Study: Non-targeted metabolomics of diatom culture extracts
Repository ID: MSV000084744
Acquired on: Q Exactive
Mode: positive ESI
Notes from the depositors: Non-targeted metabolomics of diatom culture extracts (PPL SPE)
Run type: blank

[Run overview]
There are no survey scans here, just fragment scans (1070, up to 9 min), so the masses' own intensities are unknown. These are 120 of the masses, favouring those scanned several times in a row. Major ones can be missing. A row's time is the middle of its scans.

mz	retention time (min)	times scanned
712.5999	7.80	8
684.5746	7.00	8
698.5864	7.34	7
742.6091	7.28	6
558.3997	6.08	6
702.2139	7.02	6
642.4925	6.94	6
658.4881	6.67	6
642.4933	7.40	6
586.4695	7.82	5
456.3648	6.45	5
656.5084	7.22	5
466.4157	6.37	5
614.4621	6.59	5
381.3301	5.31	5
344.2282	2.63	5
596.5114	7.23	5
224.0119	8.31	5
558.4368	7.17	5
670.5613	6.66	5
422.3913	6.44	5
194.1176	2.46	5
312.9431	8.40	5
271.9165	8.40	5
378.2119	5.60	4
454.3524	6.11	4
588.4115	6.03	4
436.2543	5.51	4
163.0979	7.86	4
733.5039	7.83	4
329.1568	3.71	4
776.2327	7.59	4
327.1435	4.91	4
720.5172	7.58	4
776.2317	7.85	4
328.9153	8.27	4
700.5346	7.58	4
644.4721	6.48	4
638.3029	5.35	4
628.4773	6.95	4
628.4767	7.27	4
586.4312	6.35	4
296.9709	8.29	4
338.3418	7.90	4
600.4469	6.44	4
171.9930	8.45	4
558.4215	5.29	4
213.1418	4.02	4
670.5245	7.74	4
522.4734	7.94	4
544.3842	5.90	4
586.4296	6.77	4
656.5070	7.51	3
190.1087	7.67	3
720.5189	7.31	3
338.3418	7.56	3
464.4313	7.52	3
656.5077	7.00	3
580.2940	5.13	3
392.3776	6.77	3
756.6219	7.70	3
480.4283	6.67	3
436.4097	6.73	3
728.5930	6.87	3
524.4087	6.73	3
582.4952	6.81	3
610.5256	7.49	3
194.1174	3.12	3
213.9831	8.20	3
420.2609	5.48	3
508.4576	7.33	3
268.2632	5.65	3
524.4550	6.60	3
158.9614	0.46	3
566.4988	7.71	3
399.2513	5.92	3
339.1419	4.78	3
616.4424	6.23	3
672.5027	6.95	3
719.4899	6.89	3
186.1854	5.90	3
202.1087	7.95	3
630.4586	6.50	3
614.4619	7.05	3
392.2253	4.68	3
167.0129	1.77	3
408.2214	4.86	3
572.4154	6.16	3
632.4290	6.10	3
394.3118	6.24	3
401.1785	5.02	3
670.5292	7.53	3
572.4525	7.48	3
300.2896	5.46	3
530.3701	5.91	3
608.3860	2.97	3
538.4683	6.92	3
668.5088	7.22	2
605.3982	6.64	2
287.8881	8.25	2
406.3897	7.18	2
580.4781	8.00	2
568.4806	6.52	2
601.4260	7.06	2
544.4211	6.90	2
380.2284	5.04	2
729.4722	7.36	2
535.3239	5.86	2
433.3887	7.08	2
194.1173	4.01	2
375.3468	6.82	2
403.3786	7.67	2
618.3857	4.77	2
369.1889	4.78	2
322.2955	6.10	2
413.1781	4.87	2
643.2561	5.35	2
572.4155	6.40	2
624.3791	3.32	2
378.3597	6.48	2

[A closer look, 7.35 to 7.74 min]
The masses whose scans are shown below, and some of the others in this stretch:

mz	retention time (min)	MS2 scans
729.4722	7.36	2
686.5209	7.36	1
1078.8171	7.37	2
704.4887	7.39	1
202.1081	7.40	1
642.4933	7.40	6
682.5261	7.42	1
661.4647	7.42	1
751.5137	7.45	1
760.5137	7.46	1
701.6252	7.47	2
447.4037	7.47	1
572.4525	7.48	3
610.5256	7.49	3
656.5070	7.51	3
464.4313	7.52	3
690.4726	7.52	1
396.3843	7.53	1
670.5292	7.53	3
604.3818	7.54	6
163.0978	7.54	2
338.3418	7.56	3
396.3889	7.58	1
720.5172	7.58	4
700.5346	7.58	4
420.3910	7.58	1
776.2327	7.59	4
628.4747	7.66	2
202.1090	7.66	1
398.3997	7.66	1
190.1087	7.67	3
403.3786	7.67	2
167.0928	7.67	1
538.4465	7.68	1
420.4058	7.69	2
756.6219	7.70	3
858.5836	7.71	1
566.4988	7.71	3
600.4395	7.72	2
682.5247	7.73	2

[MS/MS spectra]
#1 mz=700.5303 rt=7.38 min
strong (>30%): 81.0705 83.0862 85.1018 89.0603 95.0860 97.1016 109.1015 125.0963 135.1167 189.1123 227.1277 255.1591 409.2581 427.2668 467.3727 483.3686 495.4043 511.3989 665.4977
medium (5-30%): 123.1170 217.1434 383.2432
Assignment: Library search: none. No confident formula. Precursor loses H2O + NH3 to 665.4977. By mass alone: 135.1167 C10H15+, 123.1170 C9H15+, 109.1015 C8H13+, 97.1016 C7H13+, 95.0860 C7H11+, 89.0603 C4H9O2+, 85.1018 C6H13+, 83.0862 C6H11+, 81.0705 C6H9+.

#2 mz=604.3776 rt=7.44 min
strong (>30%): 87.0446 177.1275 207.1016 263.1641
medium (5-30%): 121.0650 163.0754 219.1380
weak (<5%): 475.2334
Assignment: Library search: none. Tentative formulas, best first: C41H50NO3+ 0.16. By mass alone: 87.0446 C4H7O2+.

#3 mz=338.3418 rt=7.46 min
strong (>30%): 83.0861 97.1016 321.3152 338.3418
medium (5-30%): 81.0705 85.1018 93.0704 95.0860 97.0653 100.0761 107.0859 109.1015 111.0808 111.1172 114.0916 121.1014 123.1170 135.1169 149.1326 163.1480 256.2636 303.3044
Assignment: Ion C22H44NO+, likely [M+H]+ of C22H43NO; structure open. Class: Fatty Acyls.
Peak assignments:
81.0705 C6H9+
83.0861 C6H11+
85.1018 C6H13+
93.0704 C7H9+
95.0860 C7H11+
97.0653 C6H9O+
97.1016 C7H13+
100.0761 C5H10NO+
107.0859 C8H11+
109.1015 C8H13+
111.0808 C7H11O+
111.1172 C8H15+
114.0916 C6H12NO+
121.1014 C9H13+
123.1170 C9H15+
135.1169 C10H15+
149.1326 C11H17+
163.1480 C12H19+
256.2636 C16H34NO+ (loss of C6H10)
303.3044 C22H39+ (loss of H2O + NH3)
321.3152 C22H41O+ (loss of NH3)
338.3418 C22H44NO+ precursor

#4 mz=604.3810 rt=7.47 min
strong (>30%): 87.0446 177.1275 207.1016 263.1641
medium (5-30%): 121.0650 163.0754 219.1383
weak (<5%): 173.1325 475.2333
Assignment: [M+NH4]+ of C34H50O8, probably Cc1cc(CCC(=O)OCCOCCOCCOC(=O)CCc2cc(C)c(O)c(C(C)(C)C)c2)cc(C(C)(C)C)c1O. Class: Benzene and substituted derivatives.
Chance of each structure for C34H50O8 [M+NH4]+:
Cc1cc(CCC(=O)OCCOCCOCCOC(=O)CCc2cc(C)c(O)c(C(C)(C)C)c2)cc(C(C)(C)C)c1O (0.85)
other (0.15)
Peak assignments:
87.0446 C4H7O2+
121.0650 C8H9O+
163.0754 C10H11O2+
177.1275 C12H17O+
207.1016 C12H15O3+
219.1383 C14H19O2+
263.1641 C16H23O3+

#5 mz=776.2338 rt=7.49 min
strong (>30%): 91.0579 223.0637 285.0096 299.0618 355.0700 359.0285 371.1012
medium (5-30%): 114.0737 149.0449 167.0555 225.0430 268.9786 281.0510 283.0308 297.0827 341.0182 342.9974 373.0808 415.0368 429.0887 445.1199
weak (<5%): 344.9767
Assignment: Reads as siloxane background ion.

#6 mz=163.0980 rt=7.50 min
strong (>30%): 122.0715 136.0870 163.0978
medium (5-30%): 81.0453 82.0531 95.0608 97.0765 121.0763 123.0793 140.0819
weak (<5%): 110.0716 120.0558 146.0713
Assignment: The ion is C8H11N4+.
Peak assignments:
81.0453 C4H5N2+ (loss of C4H6N2)
95.0608 C5H7N2+ (loss of C3H4N2)
97.0765 C5H9N2+ (loss of C3H2N2)
121.0763 C7H9N2+ (loss of CH2N2)
122.0715 C6H8N3+ (loss of C2H3N)
123.0793 C6H9N3+•
136.0870 C7H10N3+ (loss of HCN)
146.0713 C8H8N3+ (loss of NH3)
163.0978 C8H11N4+ precursor

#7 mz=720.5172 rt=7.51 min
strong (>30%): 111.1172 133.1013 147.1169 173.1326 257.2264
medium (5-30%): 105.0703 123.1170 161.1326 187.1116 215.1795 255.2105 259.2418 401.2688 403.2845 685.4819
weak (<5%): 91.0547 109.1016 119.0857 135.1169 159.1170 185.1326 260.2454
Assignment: Ion C45H70NO6+, likely [M+NH4]+ of C45H66O6; structure open. Class: Prenol lipids.
Chance of each structure for C45H66O6 [M+NH4]+:
CC(C)C1=CCC2C(=C1)CCC1C(C)(C(=O)OCC(CO)(CO)COC(=O)C3(C)CCCC4(C)c5ccc(C(C)C)cc5CCC34)CCCC21C (in silico) (0.10)
other (0.90)
Peak assignments:
105.0703 C8H9+
111.1172 C8H15+
123.1170 C9H15+
133.1013 C10H13+
147.1169 C11H15+
161.1326 C12H17+
173.1326 C13H17+
185.1326 C14H17+
187.1116 C13H15O+
215.1795 C16H23+
255.2105 C19H27+
257.2264 C19H29+
259.2418 C19H31+
401.2688 C25H37O4+
403.2845 C25H39O4+
685.4819 C45H65O5+ (loss of H2O + NH3)

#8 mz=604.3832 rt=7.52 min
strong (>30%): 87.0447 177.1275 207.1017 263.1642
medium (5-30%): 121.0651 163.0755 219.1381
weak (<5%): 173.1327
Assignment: [M+NH4]+ of C34H50O8, probably Cc1cc(CCC(=O)OCCOCCOCCOC(=O)CCc2cc(C)c(O)c(C(C)(C)C)c2)cc(C(C)(C)C)c1O. Class: Benzene and substituted derivatives.
Chance of each structure for C34H50O8 [M+NH4]+:
Cc1cc(CCC(=O)OCCOCCOCCOC(=O)CCc2cc(C)c(O)c(C(C)(C)C)c2)cc(C(C)(C)C)c1O (0.84)
other (0.16)
Peak assignments:
87.0447 C4H7O2+
121.0651 C8H9O+
163.0755 C10H11O2+
177.1275 C12H17O+
207.1017 C12H15O3+
219.1381 C14H19O2+
263.1642 C16H23O3+

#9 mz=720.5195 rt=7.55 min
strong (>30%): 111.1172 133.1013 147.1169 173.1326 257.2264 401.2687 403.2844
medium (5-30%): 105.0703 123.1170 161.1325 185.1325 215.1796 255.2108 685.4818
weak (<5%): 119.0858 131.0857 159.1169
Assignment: Ion C45H70NO6+, likely [M+NH4]+ of C45H66O6; structure open. Class: Prenol lipids.
Chance of each structure for C45H66O6 [M+NH4]+:
CC(C)C1=CCC2C(=C1)CCC1C(C)(C(=O)OCC(CO)(CO)COC(=O)C3(C)CCCC4(C)c5ccc(C(C)C)cc5CCC34)CCCC21C (in silico) (0.10)
other (0.90)
Peak assignments:
105.0703 C8H9+
111.1172 C8H15+
123.1170 C9H15+
133.1013 C10H13+
147.1169 C11H15+
161.1325 C12H17+
173.1326 C13H17+
185.1325 C14H17+
215.1796 C16H23+
255.2108 C19H27+
257.2264 C19H29+
401.2687 C25H37O4+
403.2844 C25H39O4+
685.4818 C45H65O5+ (loss of H2O + NH3)

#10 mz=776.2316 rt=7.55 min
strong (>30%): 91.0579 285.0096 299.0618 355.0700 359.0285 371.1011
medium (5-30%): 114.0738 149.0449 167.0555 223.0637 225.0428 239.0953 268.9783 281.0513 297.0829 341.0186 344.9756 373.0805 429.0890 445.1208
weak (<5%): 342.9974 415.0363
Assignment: Reads as siloxane background ion.

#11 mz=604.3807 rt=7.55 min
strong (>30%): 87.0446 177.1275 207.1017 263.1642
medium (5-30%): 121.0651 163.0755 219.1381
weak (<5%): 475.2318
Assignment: [M+NH4]+ of C34H50O8, probably Cc1cc(CCC(=O)OCCOCCOCCOC(=O)CCc2cc(C)c(O)c(C(C)(C)C)c2)cc(C(C)(C)C)c1O. Class: Benzene and substituted derivatives.
Chance of each structure for C34H50O8 [M+NH4]+:
Cc1cc(CCC(=O)OCCOCCOCCOC(=O)CCc2cc(C)c(O)c(C(C)(C)C)c2)cc(C(C)(C)C)c1O (0.85)
other (0.15)
Peak assignments:
87.0446 C4H7O2+
121.0651 C8H9O+
163.0755 C10H11O2+
177.1275 C12H17O+
207.1017 C12H15O3+
219.1381 C14H19O2+
263.1642 C16H23O3+

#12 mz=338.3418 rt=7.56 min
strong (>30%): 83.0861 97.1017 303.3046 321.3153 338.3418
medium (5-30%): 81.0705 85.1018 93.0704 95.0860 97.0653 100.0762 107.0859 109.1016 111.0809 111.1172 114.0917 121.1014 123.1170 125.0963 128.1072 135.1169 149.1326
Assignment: Ion C22H44NO+, likely [M+H]+ of C22H43NO; structure open. Class: Fatty Acyls.
Peak assignments:
81.0705 C6H9+
83.0861 C6H11+
85.1018 C6H13+
93.0704 C7H9+
95.0860 C7H11+
97.0653 C6H9O+
97.1017 C7H13+
100.0762 C5H10NO+
107.0859 C8H11+
109.1016 C8H13+
111.0809 C7H11O+
111.1172 C8H15+
114.0917 C6H12NO+
121.1014 C9H13+
123.1170 C9H15+
125.0963 C8H13O+
128.1072 C7H14NO+
135.1169 C10H15+
149.1326 C11H17+
303.3046 C22H39+ (loss of H2O + NH3)
321.3153 C22H41O+ (loss of NH3)
338.3418 C22H44NO+ precursor

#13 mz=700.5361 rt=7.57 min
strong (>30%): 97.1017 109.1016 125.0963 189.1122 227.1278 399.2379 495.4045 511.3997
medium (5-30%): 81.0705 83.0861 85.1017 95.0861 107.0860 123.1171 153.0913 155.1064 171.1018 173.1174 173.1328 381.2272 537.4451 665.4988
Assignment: Ion formula probably C39H74NO9+.
Peak assignments:
81.0705 C6H9+
83.0861 C6H11+
85.1017 C6H13+
95.0861 C7H11+
97.1017 C7H13+
107.0860 C8H11+
109.1016 C8H13+
123.1171 C9H15+
125.0963 C8H13O+
153.0913 C9H13O2+
155.1064 C9H15O2+
171.1018 C9H15O3+
173.1174 C9H17O3+
173.1328 C13H17+
189.1122 C9H17O4+
227.1278 C12H19O4+
381.2272 C21H33O6+
399.2379 C21H35O7+
495.4045 C30H55O5+
511.3997 C30H55O6+
665.4988 C39H69O8+ (loss of H2O + NH3)

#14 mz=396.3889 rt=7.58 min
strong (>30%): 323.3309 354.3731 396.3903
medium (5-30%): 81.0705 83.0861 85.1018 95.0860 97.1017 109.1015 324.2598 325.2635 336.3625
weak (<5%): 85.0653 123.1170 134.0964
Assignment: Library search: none. No confident formula. By mass alone: 109.1015 C8H13+, 97.1017 C7H13+, 95.0860 C7H11+, 85.1018 C6H13+, 83.0861 C6H11+, 81.0705 C6H9+.

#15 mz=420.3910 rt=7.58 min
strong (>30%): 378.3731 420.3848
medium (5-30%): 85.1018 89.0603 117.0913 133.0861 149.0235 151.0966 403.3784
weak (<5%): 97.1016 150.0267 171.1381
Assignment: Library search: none. No confident formula. By mass alone: 89.0603 C4H9O2+, 85.1018 C6H13+.

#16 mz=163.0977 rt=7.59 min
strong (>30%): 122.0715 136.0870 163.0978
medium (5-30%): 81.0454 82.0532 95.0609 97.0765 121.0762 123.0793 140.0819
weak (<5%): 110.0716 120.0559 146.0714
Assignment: The ion is C8H11N4+.
Peak assignments:
81.0454 C4H5N2+ (loss of C4H6N2)
95.0609 C5H7N2+ (loss of C3H4N2)
97.0765 C5H9N2+ (loss of C3H2N2)
121.0762 C7H9N2+ (loss of CH2N2)
122.0715 C6H8N3+ (loss of C2H3N)
123.0793 C6H9N3+•
136.0870 C7H10N3+ (loss of HCN)
146.0714 C8H8N3+ (loss of NH3)
163.0978 C8H11N4+ precursor

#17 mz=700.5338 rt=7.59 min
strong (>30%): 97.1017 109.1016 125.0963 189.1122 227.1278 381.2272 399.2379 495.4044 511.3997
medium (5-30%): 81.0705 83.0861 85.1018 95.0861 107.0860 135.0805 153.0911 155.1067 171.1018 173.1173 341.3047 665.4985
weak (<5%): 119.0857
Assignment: Ion formula probably C39H74NO9+.
Peak assignments:
81.0705 C6H9+
83.0861 C6H11+
85.1018 C6H13+
95.0861 C7H11+
97.1017 C7H13+
107.0860 C8H11+
109.1016 C8H13+
119.0857 C9H11+
125.0963 C8H13O+
135.0805 C9H11O+
153.0911 C9H13O2+
155.1067 C9H15O2+
171.1018 C9H15O3+
173.1173 C9H17O3+
189.1122 C9H17O4+
227.1278 C12H19O4+
341.3047 C21H41O3+
381.2272 C21H33O6+
399.2379 C21H35O7+
495.4044 C30H55O5+
511.3997 C30H55O6+
665.4985 C39H69O8+ (loss of H2O + NH3)

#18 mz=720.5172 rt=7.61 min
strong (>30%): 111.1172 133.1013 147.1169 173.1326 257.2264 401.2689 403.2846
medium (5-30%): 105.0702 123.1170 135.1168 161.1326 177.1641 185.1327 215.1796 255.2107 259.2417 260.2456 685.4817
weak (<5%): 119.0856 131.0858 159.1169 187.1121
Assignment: Ion C45H70NO6+, likely [M+NH4]+ of C45H66O6; structure open. Class: Prenol lipids.
Chance of each structure for C45H66O6 [M+NH4]+:
CC(C)C1=CCC2C(=C1)CCC1C(C)(C(=O)OCC(CO)(CO)COC(=O)C3(C)CCCC4(C)c5ccc(C(C)C)cc5CCC34)CCCC21C (in silico) (0.10)
other (0.90)
Peak assignments:
105.0702 C8H9+
111.1172 C8H15+
123.1170 C9H15+
133.1013 C10H13+
135.1168 C10H15+
147.1169 C11H15+
161.1326 C12H17+
173.1326 C13H17+
177.1641 C13H21+
185.1327 C14H17+
215.1796 C16H23+
255.2107 C19H27+
257.2264 C19H29+
259.2417 C19H31+
401.2689 C25H37O4+
403.2846 C25H39O4+
685.4817 C45H65O5+ (loss of H2O + NH3)

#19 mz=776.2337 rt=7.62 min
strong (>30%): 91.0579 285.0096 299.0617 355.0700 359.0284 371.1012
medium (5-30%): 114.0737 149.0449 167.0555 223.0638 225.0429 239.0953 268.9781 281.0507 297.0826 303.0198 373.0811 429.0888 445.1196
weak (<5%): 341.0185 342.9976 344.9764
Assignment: Reads as siloxane background ion.

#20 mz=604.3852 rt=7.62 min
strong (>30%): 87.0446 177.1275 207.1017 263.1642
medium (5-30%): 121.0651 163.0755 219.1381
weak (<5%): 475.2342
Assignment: [M+NH4]+ of C34H50O8, probably Cc1cc(CCC(=O)OCCOCCOCCOC(=O)CCc2cc(C)c(O)c(C(C)(C)C)c2)cc(C(C)(C)C)c1O. Class: Benzene and substituted derivatives.
Chance of each structure for C34H50O8 [M+NH4]+:
Cc1cc(CCC(=O)OCCOCCOCCOC(=O)CCc2cc(C)c(O)c(C(C)(C)C)c2)cc(C(C)(C)C)c1O (0.85)
other (0.15)
Peak assignments:
87.0446 C4H7O2+
121.0651 C8H9O+
163.0755 C10H11O2+
177.1275 C12H17O+
207.1017 C12H15O3+
219.1381 C14H19O2+
263.1642 C16H23O3+

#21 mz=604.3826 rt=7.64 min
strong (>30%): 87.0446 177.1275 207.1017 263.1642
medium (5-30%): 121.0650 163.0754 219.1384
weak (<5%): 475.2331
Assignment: [M+NH4]+ of C34H50O8, probably Cc1cc(CCC(=O)OCCOCCOCCOC(=O)CCc2cc(C)c(O)c(C(C)(C)C)c2)cc(C(C)(C)C)c1O. Class: Benzene and substituted derivatives.
Chance of each structure for C34H50O8 [M+NH4]+:
Cc1cc(CCC(=O)OCCOCCOCCOC(=O)CCc2cc(C)c(O)c(C(C)(C)C)c2)cc(C(C)(C)C)c1O (0.85)
other (0.15)
Peak assignments:
87.0446 C4H7O2+
121.0650 C8H9O+
163.0754 C10H11O2+
177.1275 C12H17O+
207.1017 C12H15O3+
219.1384 C14H19O2+
263.1642 C16H23O3+

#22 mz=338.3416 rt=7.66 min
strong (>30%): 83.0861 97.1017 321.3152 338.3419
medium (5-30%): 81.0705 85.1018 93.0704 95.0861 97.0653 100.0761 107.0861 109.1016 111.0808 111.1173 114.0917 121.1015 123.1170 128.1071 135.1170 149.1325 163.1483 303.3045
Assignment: Ion C22H44NO+, likely [M+H]+ of C22H43NO; structure open. Class: Fatty Acyls.
Peak assignments:
81.0705 C6H9+
83.0861 C6H11+
85.1018 C6H13+
93.0704 C7H9+
95.0861 C7H11+
97.0653 C6H9O+
97.1017 C7H13+
100.0761 C5H10NO+
107.0861 C8H11+
109.1016 C8H13+
111.0808 C7H11O+
111.1173 C8H15+
114.0917 C6H12NO+
121.1015 C9H13+
123.1170 C9H15+
128.1071 C7H14NO+
135.1170 C10H15+
149.1325 C11H17+
163.1483 C12H19+
303.3045 C22H39+ (loss of H2O + NH3)
321.3152 C22H41O+ (loss of NH3)
338.3419 C22H44NO+ precursor

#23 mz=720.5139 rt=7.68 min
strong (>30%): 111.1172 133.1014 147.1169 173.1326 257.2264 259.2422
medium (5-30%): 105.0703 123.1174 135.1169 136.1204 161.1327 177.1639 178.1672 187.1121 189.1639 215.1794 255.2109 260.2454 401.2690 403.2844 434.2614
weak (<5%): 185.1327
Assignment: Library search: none. No confident formula. By mass alone: 173.1326 C13H17+, 161.1327 C12H17+, 147.1169 C11H15+, 135.1169 C10H15+, 133.1014 C10H13+, 123.1174 C9H15+, 111.1172 C8H15+, 105.0703 C8H9+.

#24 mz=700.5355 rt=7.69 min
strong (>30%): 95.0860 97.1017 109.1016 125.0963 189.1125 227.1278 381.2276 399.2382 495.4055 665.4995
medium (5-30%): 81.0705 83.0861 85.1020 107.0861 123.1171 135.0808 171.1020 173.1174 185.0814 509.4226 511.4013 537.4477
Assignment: Ion formula probably C39H74NO9+.
Peak assignments:
81.0705 C6H9+
83.0861 C6H11+
85.1020 C6H13+
95.0860 C7H11+
97.1017 C7H13+
107.0861 C8H11+
109.1016 C8H13+
123.1171 C9H15+
125.0963 C8H13O+
135.0808 C9H11O+
171.1020 C9H15O3+
173.1174 C9H17O3+
185.0814 C9H13O4+
189.1125 C9H17O4+
227.1278 C12H19O4+
381.2276 C21H33O6+
399.2382 C21H35O7+
495.4055 C30H55O5+
509.4226 C31H57O5+
511.4013 C30H55O6+
665.4995 C39H69O8+ (loss of H2O + NH3)

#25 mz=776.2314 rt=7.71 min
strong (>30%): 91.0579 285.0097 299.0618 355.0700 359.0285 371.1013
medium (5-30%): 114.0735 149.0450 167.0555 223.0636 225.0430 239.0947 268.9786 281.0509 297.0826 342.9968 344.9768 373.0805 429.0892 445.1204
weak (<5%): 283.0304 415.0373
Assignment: Reads as siloxane background ion.

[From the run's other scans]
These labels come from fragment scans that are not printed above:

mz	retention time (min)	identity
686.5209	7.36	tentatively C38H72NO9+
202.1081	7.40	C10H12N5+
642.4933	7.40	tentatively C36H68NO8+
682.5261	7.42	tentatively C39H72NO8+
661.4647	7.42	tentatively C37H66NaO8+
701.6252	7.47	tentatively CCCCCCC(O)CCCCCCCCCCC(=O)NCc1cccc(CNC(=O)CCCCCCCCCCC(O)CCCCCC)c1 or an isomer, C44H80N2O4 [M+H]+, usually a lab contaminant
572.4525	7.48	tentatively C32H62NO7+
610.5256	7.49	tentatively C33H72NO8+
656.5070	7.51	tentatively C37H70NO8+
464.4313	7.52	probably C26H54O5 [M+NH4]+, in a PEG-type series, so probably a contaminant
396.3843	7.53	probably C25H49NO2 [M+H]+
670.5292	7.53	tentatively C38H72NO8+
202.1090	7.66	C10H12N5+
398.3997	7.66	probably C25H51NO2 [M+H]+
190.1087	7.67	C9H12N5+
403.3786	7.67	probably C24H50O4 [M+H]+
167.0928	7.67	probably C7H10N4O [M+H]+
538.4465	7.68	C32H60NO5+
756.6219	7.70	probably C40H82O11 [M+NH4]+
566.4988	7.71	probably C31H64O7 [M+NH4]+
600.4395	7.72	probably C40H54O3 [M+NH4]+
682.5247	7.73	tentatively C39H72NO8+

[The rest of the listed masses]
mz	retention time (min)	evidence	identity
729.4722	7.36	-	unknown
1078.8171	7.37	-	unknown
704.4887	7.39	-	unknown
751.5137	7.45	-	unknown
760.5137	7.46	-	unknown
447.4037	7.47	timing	probably [M+H]+ of the molecule that gives 464.4313 (C26H54O5), in a PEG-type series, so probably a contaminant
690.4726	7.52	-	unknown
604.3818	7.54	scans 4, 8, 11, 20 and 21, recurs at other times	likely Cc1cc(CCC(=O)OCCOCCOCCOC(=O)CCc2cc(C)c(O)c(C(C)(C)C)c2)cc(C(C)(C)C)c1O, C34H50O8 [M+NH4]+, usually a lab contaminant (perhaps background, or a peak's tail)
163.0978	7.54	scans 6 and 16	C8H11N4+
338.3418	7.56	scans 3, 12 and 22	probably C22H43NO [M+H]+
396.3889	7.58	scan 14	unknown
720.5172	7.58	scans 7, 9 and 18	probably C45H66O6 [M+NH4]+
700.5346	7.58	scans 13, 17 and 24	tentatively C39H74NO9+
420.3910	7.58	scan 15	unknown
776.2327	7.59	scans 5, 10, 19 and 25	probably a siloxane background ion
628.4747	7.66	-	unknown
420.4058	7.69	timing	probably [M+NH4]+ of the molecule that gives 403.3786 (C24H50O4)
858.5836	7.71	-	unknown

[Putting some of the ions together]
- At 7.52 min, 2 masses probably come from one molecule, C26H54O5, in a PEG-type series, so probably a contaminant: 464.4313 [M+NH4]+ and 447.4037 [M+H]+.
- At 7.67 min, 2 masses probably come from one molecule, C24H50O4: 403.3786 [M+H]+ and 420.4058 [M+NH4]+.